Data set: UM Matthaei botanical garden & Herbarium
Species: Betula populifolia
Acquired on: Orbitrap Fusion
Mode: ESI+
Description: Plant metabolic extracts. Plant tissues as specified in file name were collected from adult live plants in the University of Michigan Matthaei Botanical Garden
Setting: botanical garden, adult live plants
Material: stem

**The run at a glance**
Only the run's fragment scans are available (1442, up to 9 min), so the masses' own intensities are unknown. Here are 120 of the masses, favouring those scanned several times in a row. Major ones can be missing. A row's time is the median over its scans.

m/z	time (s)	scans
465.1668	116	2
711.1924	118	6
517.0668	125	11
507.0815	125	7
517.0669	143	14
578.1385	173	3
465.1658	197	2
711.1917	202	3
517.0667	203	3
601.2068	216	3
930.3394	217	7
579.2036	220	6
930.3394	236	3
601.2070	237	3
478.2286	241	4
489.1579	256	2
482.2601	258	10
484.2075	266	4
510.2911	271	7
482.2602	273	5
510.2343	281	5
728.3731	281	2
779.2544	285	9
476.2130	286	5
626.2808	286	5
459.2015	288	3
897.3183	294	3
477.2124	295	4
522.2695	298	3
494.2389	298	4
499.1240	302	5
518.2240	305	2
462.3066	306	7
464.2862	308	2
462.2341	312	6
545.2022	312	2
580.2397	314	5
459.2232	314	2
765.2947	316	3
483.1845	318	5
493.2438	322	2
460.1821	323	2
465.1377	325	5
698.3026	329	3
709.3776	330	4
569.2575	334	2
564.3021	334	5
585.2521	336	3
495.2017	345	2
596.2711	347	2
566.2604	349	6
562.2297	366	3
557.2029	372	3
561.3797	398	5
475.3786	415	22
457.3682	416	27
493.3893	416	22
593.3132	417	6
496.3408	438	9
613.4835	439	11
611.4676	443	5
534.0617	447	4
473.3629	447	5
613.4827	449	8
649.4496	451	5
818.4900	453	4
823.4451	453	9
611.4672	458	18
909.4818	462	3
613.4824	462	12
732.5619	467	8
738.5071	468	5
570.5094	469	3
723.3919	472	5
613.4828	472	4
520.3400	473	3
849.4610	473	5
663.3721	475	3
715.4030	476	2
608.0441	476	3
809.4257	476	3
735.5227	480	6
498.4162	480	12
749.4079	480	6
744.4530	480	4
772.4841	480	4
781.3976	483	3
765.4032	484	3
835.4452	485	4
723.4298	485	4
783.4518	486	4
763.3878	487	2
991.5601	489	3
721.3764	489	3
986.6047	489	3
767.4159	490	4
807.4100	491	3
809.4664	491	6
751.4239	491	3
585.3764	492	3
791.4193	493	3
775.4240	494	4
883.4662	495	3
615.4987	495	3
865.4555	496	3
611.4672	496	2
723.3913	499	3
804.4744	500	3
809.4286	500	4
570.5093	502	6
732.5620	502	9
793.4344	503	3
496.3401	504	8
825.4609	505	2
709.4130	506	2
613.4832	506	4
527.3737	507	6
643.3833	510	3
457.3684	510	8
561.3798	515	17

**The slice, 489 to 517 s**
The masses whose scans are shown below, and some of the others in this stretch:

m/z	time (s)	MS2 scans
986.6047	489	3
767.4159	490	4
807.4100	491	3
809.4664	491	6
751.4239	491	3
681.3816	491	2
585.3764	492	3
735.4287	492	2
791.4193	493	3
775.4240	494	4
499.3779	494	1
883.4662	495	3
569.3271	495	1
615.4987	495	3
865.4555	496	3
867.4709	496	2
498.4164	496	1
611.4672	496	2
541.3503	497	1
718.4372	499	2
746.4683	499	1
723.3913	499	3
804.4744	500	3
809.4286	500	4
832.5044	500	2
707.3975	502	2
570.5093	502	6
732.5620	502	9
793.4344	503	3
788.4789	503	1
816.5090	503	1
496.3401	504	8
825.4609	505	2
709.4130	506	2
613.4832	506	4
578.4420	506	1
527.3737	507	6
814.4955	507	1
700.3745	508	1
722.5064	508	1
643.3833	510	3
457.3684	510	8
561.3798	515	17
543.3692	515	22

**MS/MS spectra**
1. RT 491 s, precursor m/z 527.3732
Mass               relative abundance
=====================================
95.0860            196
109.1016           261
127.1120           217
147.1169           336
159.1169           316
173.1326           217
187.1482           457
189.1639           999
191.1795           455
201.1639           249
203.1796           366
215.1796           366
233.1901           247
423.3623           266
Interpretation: The ion is C33H51O5+.
Peak assignments: m/z 95.0860 C7H11+ | m/z 109.1016 C8H13+ | m/z 127.1120 C8H15O+ | m/z 147.1169 C11H15+ | m/z 159.1169 C12H15+ | m/z 173.1326 C13H17+ | m/z 187.1482 C14H19+ | m/z 189.1639 C14H21+ | m/z 191.1795 C14H23+ | m/z 201.1639 C15H21+ | m/z 203.1796 C15H23+ | m/z 215.1796 C16H23+ | m/z 233.1901 C16H25O+ | m/z 423.3623 C30H47O+

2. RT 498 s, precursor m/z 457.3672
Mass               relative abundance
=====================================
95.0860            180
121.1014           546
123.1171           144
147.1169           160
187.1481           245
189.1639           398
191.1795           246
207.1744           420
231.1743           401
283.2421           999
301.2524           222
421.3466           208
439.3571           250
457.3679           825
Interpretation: The ion is C30H49O3+.
Peak assignments: m/z 95.0860 C7H11+ | m/z 121.1014 C9H13+ | m/z 123.1171 C9H15+ | m/z 147.1169 C11H15+ | m/z 187.1481 C14H19+ | m/z 189.1639 C14H21+ | m/z 191.1795 C14H23+ | m/z 207.1744 C14H23O+ | m/z 231.1743 C16H23O+ | m/z 283.2421 C21H31+ | m/z 301.2524 C21H33O+ | m/z 421.3466 C30H45O+ (2 H2O lost) | m/z 439.3571 C30H47O2+ (H2O lost) | m/z 457.3679 C30H49O3+ precursor

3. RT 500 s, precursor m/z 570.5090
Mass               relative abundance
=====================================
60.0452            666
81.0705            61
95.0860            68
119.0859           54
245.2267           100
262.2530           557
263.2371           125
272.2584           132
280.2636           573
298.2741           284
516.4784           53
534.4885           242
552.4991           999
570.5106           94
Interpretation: The ion is C34H68NO5+.
Peak assignments: m/z 60.0452 C2H6NO+ | m/z 81.0705 C6H9+ | m/z 95.0860 C7H11+ | m/z 119.0859 C9H11+ | m/z 245.2267 C18H29+ | m/z 262.2530 C18H32N+ | m/z 263.2371 C18H31O+ | m/z 272.2584 C16H34NO2+ | m/z 280.2636 C18H34NO+ | m/z 298.2741 C18H36NO2+ | m/z 516.4784 C34H62NO2+ (3 H2O lost) | m/z 534.4885 C34H64NO3+ (2 H2O lost) | m/z 552.4991 C34H66NO4+ (H2O lost) | m/z 570.5106 C34H68NO5+ precursor

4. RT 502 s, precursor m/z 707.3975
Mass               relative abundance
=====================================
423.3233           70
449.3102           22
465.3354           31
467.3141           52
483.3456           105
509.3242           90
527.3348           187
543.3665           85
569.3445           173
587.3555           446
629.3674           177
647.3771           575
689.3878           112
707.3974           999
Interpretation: Ion formula probably C36H60NaO12+.
Peak assignments: m/z 423.3233 C27H44NaO2+ | m/z 465.3354 C29H46NaO3+ | m/z 467.3141 C28H44NaO4+ | m/z 509.3242 C30H46NaO5+ | m/z 527.3348 C30H48NaO6+ | m/z 569.3445 C32H50NaO7+ | m/z 647.3771 C34H56NaO10+ (C2H4O2 lost) | m/z 689.3878 C36H58NaO11+ (H2O lost) | m/z 707.3974 C36H60NaO12+ precursor

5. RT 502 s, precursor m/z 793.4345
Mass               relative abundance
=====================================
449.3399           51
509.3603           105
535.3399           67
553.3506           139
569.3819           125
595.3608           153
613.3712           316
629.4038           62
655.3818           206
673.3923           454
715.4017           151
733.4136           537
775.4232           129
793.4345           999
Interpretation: Likely formula C40H66O14 ([M+Na]+, ion C40H66NaO14+). Another ion of the same compound would help confirm this.
Peak assignments: m/z 509.3603 C31H50NaO4+ | m/z 535.3399 C32H48NaO5+ | m/z 553.3506 C32H50NaO6+ | m/z 595.3608 C34H52NaO7+ | m/z 613.3712 C34H54NaO8+ | m/z 715.4017 C38H60NaO11+ (C2H6O3 lost) | m/z 733.4136 C38H62NaO12+ (C2H4O2 lost) | m/z 775.4232 C40H64NaO13+ (H2O lost) | m/z 793.4345 C40H66NaO14+ precursor

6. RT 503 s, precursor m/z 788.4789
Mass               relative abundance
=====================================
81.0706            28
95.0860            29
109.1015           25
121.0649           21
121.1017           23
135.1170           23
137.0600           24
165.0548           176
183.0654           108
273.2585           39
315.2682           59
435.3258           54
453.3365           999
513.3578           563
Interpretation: Appears at about the same time as scan 5, and the two masses fit one molecule, C40H66O14, as [M+Na]+ there and [M+NH4]+ here. So this ion is probably C40H70NO14+.

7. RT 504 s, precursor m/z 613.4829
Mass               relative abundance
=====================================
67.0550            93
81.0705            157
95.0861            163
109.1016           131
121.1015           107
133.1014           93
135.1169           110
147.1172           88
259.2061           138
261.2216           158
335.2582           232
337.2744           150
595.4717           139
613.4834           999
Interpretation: Likely formula C39H64O5 ([M+H]+, ion C39H65O5+). Likely class: Glycerolipids.
Peak assignments: m/z 67.0550 C5H7+ | m/z 81.0705 C6H9+ | m/z 95.0861 C7H11+ | m/z 109.1016 C8H13+ | m/z 121.1015 C9H13+ | m/z 133.1014 C10H13+ | m/z 135.1169 C10H15+ | m/z 147.1172 C11H15+ | m/z 259.2061 C18H27O+ | m/z 261.2216 C18H29O+ | m/z 335.2582 C21H35O3+ | m/z 337.2744 C21H37O3+ | m/z 595.4717 C39H63O4+ (H2O lost) | m/z 613.4834 C39H65O5+ precursor

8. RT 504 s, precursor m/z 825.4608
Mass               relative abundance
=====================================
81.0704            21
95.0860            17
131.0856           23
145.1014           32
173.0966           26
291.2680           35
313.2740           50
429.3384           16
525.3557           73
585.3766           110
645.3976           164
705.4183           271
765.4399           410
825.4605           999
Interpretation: Ion formula probably C41H70NaO15+.
Peak assignments: m/z 81.0704 C6H9+ | m/z 95.0860 C7H11+ | m/z 131.0856 C10H11+ | m/z 145.1014 C11H13+ | m/z 173.0966 C12H13O+ | m/z 291.2680 C20H35O+ | m/z 313.2740 C19H37O3+ | m/z 525.3557 C31H50NaO5+ | m/z 585.3766 C33H54NaO7+ | m/z 645.3976 C35H58NaO9+ | m/z 765.4399 C39H66NaO13+ (C2H4O2 lost) | m/z 825.4605 C41H70NaO15+ precursor

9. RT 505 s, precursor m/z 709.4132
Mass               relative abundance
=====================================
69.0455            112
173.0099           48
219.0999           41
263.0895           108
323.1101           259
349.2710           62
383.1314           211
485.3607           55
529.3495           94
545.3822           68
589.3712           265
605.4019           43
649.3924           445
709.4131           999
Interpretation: Likely formula C36H62O12 ([M+Na]+, ion C36H62NaO12+).
Peak assignments: m/z 219.0999 C11H16NaO3+ | m/z 263.0895 C12H16NaO5+ | m/z 323.1101 C14H20NaO7+ | m/z 349.2710 C20H38NaO3+ | m/z 383.1314 C16H24NaO9+ | m/z 529.3495 C30H50NaO6+ | m/z 605.4019 C33H58NaO8+ | m/z 649.3924 C34H58NaO10+ (C2H4O2 lost) | m/z 709.4131 C36H62NaO12+ precursor

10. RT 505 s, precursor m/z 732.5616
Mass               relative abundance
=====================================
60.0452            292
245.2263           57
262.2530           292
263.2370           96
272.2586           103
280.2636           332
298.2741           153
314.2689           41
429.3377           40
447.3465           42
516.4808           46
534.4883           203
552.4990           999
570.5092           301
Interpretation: Likely formula C40H77NO10 ([M+H]+, ion C40H78NO10+). Likely class: Sphingolipids.
Peak assignments: m/z 60.0452 C2H6NO+ | m/z 245.2263 C18H29+ | m/z 262.2530 C18H32N+ | m/z 263.2370 C18H31O+ | m/z 272.2586 C16H34NO2+ | m/z 280.2636 C18H34NO+ | m/z 298.2741 C18H36NO2+ | m/z 314.2689 C18H36NO3+ | m/z 534.4883 C34H64NO3+ | m/z 552.4990 C34H66NO4+ | m/z 570.5092 C34H68NO5+

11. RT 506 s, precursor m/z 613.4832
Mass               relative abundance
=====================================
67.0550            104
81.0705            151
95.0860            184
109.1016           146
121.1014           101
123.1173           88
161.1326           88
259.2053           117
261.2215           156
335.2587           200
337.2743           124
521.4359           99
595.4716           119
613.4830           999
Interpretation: Likely formula C39H64O5 ([M+H]+, ion C39H65O5+). Likely class: Glycerolipids.
Peak assignments: m/z 67.0550 C5H7+ | m/z 81.0705 C6H9+ | m/z 95.0860 C7H11+ | m/z 109.1016 C8H13+ | m/z 121.1014 C9H13+ | m/z 123.1173 C9H15+ | m/z 161.1326 C12H17+ | m/z 259.2053 C18H27O+ | m/z 261.2215 C18H29O+ | m/z 335.2587 C21H35O3+ | m/z 337.2743 C21H37O3+ | m/z 521.4359 C36H57O2+ (C3H8O3 lost) | m/z 595.4716 C39H63O4+ (H2O lost) | m/z 613.4830 C39H65O5+ precursor

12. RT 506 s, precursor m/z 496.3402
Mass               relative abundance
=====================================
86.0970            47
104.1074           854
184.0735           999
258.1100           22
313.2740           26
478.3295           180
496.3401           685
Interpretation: Lipid: LPC 16:0 (C24H50NO7P, [M+H]+).
Peak assignments: m/z 86.0970 C5H12N+ | m/z 104.1074 C5H14NO+ | m/z 184.0735 C5H15NO4P+ | m/z 478.3295 C24H49NO6P+ (H2O lost) | m/z 496.3401 C24H51NO7P+ precursor

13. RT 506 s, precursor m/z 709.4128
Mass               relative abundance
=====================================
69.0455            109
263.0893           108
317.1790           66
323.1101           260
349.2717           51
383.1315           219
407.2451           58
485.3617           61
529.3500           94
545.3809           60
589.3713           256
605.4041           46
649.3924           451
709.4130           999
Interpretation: Likely formula C36H62O12 ([M+Na]+, ion C36H62NaO12+).
Peak assignments: m/z 263.0893 C12H16NaO5+ | m/z 323.1101 C14H20NaO7+ | m/z 349.2717 C20H38NaO3+ | m/z 383.1315 C16H24NaO9+ | m/z 407.2451 C23H35O6+ | m/z 529.3500 C30H50NaO6+ | m/z 545.3809 C31H54NaO6+ | m/z 649.3924 C34H58NaO10+ (C2H4O2 lost) | m/z 709.4130 C36H62NaO12+ precursor

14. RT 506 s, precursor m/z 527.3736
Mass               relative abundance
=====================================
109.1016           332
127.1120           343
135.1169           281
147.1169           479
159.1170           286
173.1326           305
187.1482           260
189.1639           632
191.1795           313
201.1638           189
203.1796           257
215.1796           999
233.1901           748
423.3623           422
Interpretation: The ion is C33H51O5+.
Peak assignments: m/z 109.1016 C8H13+ | m/z 127.1120 C8H15O+ | m/z 135.1169 C10H15+ | m/z 147.1169 C11H15+ | m/z 159.1170 C12H15+ | m/z 173.1326 C13H17+ | m/z 187.1482 C14H19+ | m/z 189.1639 C14H21+ | m/z 191.1795 C14H23+ | m/z 201.1638 C15H21+ | m/z 203.1796 C15H23+ | m/z 215.1796 C16H23+ | m/z 233.1901 C16H25O+ | m/z 423.3623 C30H47O+

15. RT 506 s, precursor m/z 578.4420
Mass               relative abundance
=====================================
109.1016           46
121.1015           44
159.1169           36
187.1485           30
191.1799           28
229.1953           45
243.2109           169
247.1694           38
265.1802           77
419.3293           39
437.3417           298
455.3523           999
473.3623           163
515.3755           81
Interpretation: Ion formula probably C34H60NO6+. Some main peaks are unassigned, so the spectrum may be mixed.

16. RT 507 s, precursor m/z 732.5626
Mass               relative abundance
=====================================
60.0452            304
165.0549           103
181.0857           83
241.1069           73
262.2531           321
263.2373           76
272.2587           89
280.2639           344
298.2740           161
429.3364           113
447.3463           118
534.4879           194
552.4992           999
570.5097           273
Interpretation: Likely formula C40H77NO10 ([M+H]+, ion C40H78NO10+). Likely class: Sphingolipids.
Peak assignments: m/z 60.0452 C2H6NO+ | m/z 165.0549 C9H9O3+ | m/z 181.0857 C10H13O3+ | m/z 241.1069 C12H17O5+ | m/z 262.2531 C18H32N+ | m/z 263.2373 C18H31O+ | m/z 272.2587 C16H34NO2+ | m/z 280.2639 C18H34NO+ | m/z 298.2740 C18H36NO2+ | m/z 534.4879 C34H64NO3+ | m/z 552.4992 C34H66NO4+ | m/z 570.5097 C34H68NO5+

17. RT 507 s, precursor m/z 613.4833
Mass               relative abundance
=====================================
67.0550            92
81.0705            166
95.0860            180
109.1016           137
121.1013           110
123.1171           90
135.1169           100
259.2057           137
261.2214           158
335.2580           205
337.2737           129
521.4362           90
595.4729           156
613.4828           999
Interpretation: Likely formula C39H64O5 ([M+H]+, ion C39H65O5+). Likely class: Glycerolipids.
Peak assignments: m/z 67.0550 C5H7+ | m/z 81.0705 C6H9+ | m/z 95.0860 C7H11+ | m/z 109.1016 C8H13+ | m/z 121.1013 C9H13+ | m/z 123.1171 C9H15+ | m/z 135.1169 C10H15+ | m/z 259.2057 C18H27O+ | m/z 261.2214 C18H29O+ | m/z 335.2580 C21H35O3+ | m/z 337.2737 C21H37O3+ | m/z 521.4362 C36H57O2+ (C3H8O3 lost) | m/z 595.4729 C39H63O4+ (H2O lost) | m/z 613.4828 C39H65O5+ precursor

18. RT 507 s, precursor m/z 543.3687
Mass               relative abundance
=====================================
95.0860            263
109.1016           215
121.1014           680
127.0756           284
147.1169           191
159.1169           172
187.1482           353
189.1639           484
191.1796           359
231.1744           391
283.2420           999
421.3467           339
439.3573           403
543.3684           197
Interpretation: The ion is C33H51O6+. Another ion of the same compound would help confirm this.
Peak assignments: m/z 95.0860 C7H11+ | m/z 109.1016 C8H13+ | m/z 121.1014 C9H13+ | m/z 127.0756 C7H11O2+ | m/z 147.1169 C11H15+ | m/z 159.1169 C12H15+ | m/z 187.1482 C14H19+ | m/z 189.1639 C14H21+ | m/z 191.1796 C14H23+ | m/z 231.1744 C16H23O+ | m/z 283.2420 C21H31+ | m/z 421.3467 C30H45O+ | m/z 439.3573 C30H47O2+ | m/z 543.3684 C33H51O6+ precursor

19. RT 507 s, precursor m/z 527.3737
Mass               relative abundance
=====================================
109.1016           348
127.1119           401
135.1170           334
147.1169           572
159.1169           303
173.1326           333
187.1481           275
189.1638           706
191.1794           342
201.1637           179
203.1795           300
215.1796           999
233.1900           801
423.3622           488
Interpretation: The ion is C33H51O5+.
Peak assignments: m/z 109.1016 C8H13+ | m/z 127.1119 C8H15O+ | m/z 135.1170 C10H15+ | m/z 147.1169 C11H15+ | m/z 159.1169 C12H15+ | m/z 173.1326 C13H17+ | m/z 187.1481 C14H19+ | m/z 189.1638 C14H21+ | m/z 191.1794 C14H23+ | m/z 201.1637 C15H21+ | m/z 203.1795 C15H23+ | m/z 215.1796 C16H23+ | m/z 233.1900 C16H25O+ | m/z 423.3622 C30H47O+

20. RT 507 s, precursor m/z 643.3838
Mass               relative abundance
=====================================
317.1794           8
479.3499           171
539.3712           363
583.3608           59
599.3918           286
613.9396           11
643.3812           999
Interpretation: Likely formula C35H56O9 ([M+Na]+, ion C35H56NaO9+).
Ranked candidates for C35H56O9 [M+Na]+: CC(=O)OC1CC2C3(C)CCC(OC(=O)CC(=O)O)C(C)(C)C3CCC2(C)C2(C)CCC(O)(C3(C)CCC(C(C)(C)O)O3)C12, p=0.24 | other, p=0.76
Peak assignments: m/z 583.3608 C33H52NaO7+ (C2H4O2 lost) | m/z 599.3918 C34H56NaO7+ (CO2 lost) | m/z 643.3812 C35H56NaO9+ precursor

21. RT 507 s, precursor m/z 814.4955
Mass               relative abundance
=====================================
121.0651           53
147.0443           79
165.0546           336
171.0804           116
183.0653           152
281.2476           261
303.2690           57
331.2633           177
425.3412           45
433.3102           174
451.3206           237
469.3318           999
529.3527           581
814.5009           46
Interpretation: Ion formula probably C42H72NO14+.
Peak assignments: m/z 121.0651 C8H9O+ | m/z 147.0443 C9H7O2+ | m/z 165.0546 C9H9O3+ | m/z 171.0804 C12H11O+ | m/z 183.0653 C9H11O4+ | m/z 281.2476 C18H33O2+ | m/z 303.2690 C21H35O+ | m/z 331.2633 C22H35O2+ | m/z 425.3412 C29H45O2+ | m/z 433.3102 C30H41O2+ | m/z 469.3318 C30H45O4+ | m/z 529.3527 C32H49O6+ | m/z 814.5009 C42H72NO14+ precursor

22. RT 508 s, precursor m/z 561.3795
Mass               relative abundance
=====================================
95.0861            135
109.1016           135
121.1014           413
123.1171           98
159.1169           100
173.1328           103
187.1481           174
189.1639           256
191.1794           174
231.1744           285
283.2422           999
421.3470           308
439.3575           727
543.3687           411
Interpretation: The ion is C33H53O7+.
Peak assignments: m/z 95.0861 C7H11+ | m/z 109.1016 C8H13+ | m/z 121.1014 C9H13+ | m/z 123.1171 C9H15+ | m/z 159.1169 C12H15+ | m/z 173.1328 C13H17+ | m/z 187.1481 C14H19+ | m/z 189.1639 C14H21+ | m/z 191.1794 C14H23+ | m/z 231.1744 C16H23O+ | m/z 283.2422 C21H31+ | m/z 421.3470 C30H45O+ | m/z 439.3575 C30H47O2+ | m/z 543.3687 C33H51O6+ (H2O lost)

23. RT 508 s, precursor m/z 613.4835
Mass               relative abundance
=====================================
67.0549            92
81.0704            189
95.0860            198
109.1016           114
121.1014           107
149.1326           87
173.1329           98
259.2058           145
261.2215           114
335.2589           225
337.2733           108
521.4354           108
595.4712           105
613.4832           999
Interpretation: Likely formula C39H64O5 ([M+H]+, ion C39H65O5+). Likely class: Glycerolipids.
Peak assignments: m/z 67.0549 C5H7+ | m/z 81.0704 C6H9+ | m/z 95.0860 C7H11+ | m/z 109.1016 C8H13+ | m/z 121.1014 C9H13+ | m/z 149.1326 C11H17+ | m/z 173.1329 C13H17+ | m/z 259.2058 C18H27O+ | m/z 261.2215 C18H29O+ | m/z 335.2589 C21H35O3+ | m/z 337.2733 C21H37O3+ | m/z 521.4354 C36H57O2+ (C3H8O3 lost) | m/z 595.4712 C39H63O4+ (H2O lost) | m/z 613.4832 C39H65O5+ precursor

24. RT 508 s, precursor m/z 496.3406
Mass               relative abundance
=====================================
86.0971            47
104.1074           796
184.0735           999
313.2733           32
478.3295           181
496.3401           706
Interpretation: [M+H]+ of LPC 16:0, C24H50NO7P (rule-based lipid annotation).
Peak assignments: m/z 86.0971 C5H12N+ | m/z 104.1074 C5H14NO+ | m/z 184.0735 C5H15NO4P+ | m/z 478.3295 C24H49NO6P+ (H2O lost) | m/z 496.3401 C24H51NO7P+ precursor

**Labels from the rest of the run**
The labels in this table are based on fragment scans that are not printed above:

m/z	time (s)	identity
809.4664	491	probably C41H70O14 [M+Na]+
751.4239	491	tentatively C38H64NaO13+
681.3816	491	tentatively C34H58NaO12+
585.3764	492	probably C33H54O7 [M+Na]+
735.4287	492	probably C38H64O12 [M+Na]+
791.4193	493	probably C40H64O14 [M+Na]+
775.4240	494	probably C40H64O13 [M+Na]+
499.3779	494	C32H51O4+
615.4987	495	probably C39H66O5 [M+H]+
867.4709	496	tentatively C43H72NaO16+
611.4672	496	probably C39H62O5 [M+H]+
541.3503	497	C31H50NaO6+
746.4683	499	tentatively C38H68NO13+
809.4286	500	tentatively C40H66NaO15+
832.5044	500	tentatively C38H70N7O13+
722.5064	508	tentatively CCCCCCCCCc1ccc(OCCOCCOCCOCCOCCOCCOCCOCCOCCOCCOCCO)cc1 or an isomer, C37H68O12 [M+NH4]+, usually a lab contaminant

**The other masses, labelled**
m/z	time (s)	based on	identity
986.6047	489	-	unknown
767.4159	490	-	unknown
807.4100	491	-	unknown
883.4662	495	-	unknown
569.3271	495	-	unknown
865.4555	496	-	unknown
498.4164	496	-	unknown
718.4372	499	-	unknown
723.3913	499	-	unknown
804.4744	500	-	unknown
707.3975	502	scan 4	tentatively C36H60NaO12+
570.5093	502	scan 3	C34H68NO5+
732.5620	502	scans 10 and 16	probably C40H77NO10 [M+H]+
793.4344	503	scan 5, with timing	probably [M+Na]+ of the molecule that gives 788.4789 (C40H66O14)
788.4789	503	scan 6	probably C40H66O14 [M+NH4]+
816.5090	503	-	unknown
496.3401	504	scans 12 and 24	LPC 16:0, C24H50NO7P [M+H]+
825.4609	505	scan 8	tentatively C41H70NaO15+
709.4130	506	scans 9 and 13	probably C36H62O12 [M+Na]+
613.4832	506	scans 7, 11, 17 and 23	probably C39H64O5 [M+H]+
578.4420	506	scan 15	tentatively C34H60NO6+ (the spectrum may be mixed)
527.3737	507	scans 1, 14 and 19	C33H51O5+
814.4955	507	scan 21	tentatively C42H72NO14+
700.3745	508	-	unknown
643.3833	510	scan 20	probably C35H56O9 [M+Na]+
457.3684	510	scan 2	C30H49O3+
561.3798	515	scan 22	C33H53O7+
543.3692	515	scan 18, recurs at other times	probably C33H51O6+ (perhaps background, or a peak's tail)

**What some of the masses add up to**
- At 503 s, 2 masses probably come from one molecule, C40H66O14: 788.4789 [M+NH4]+ and 793.4344 [M+Na]+.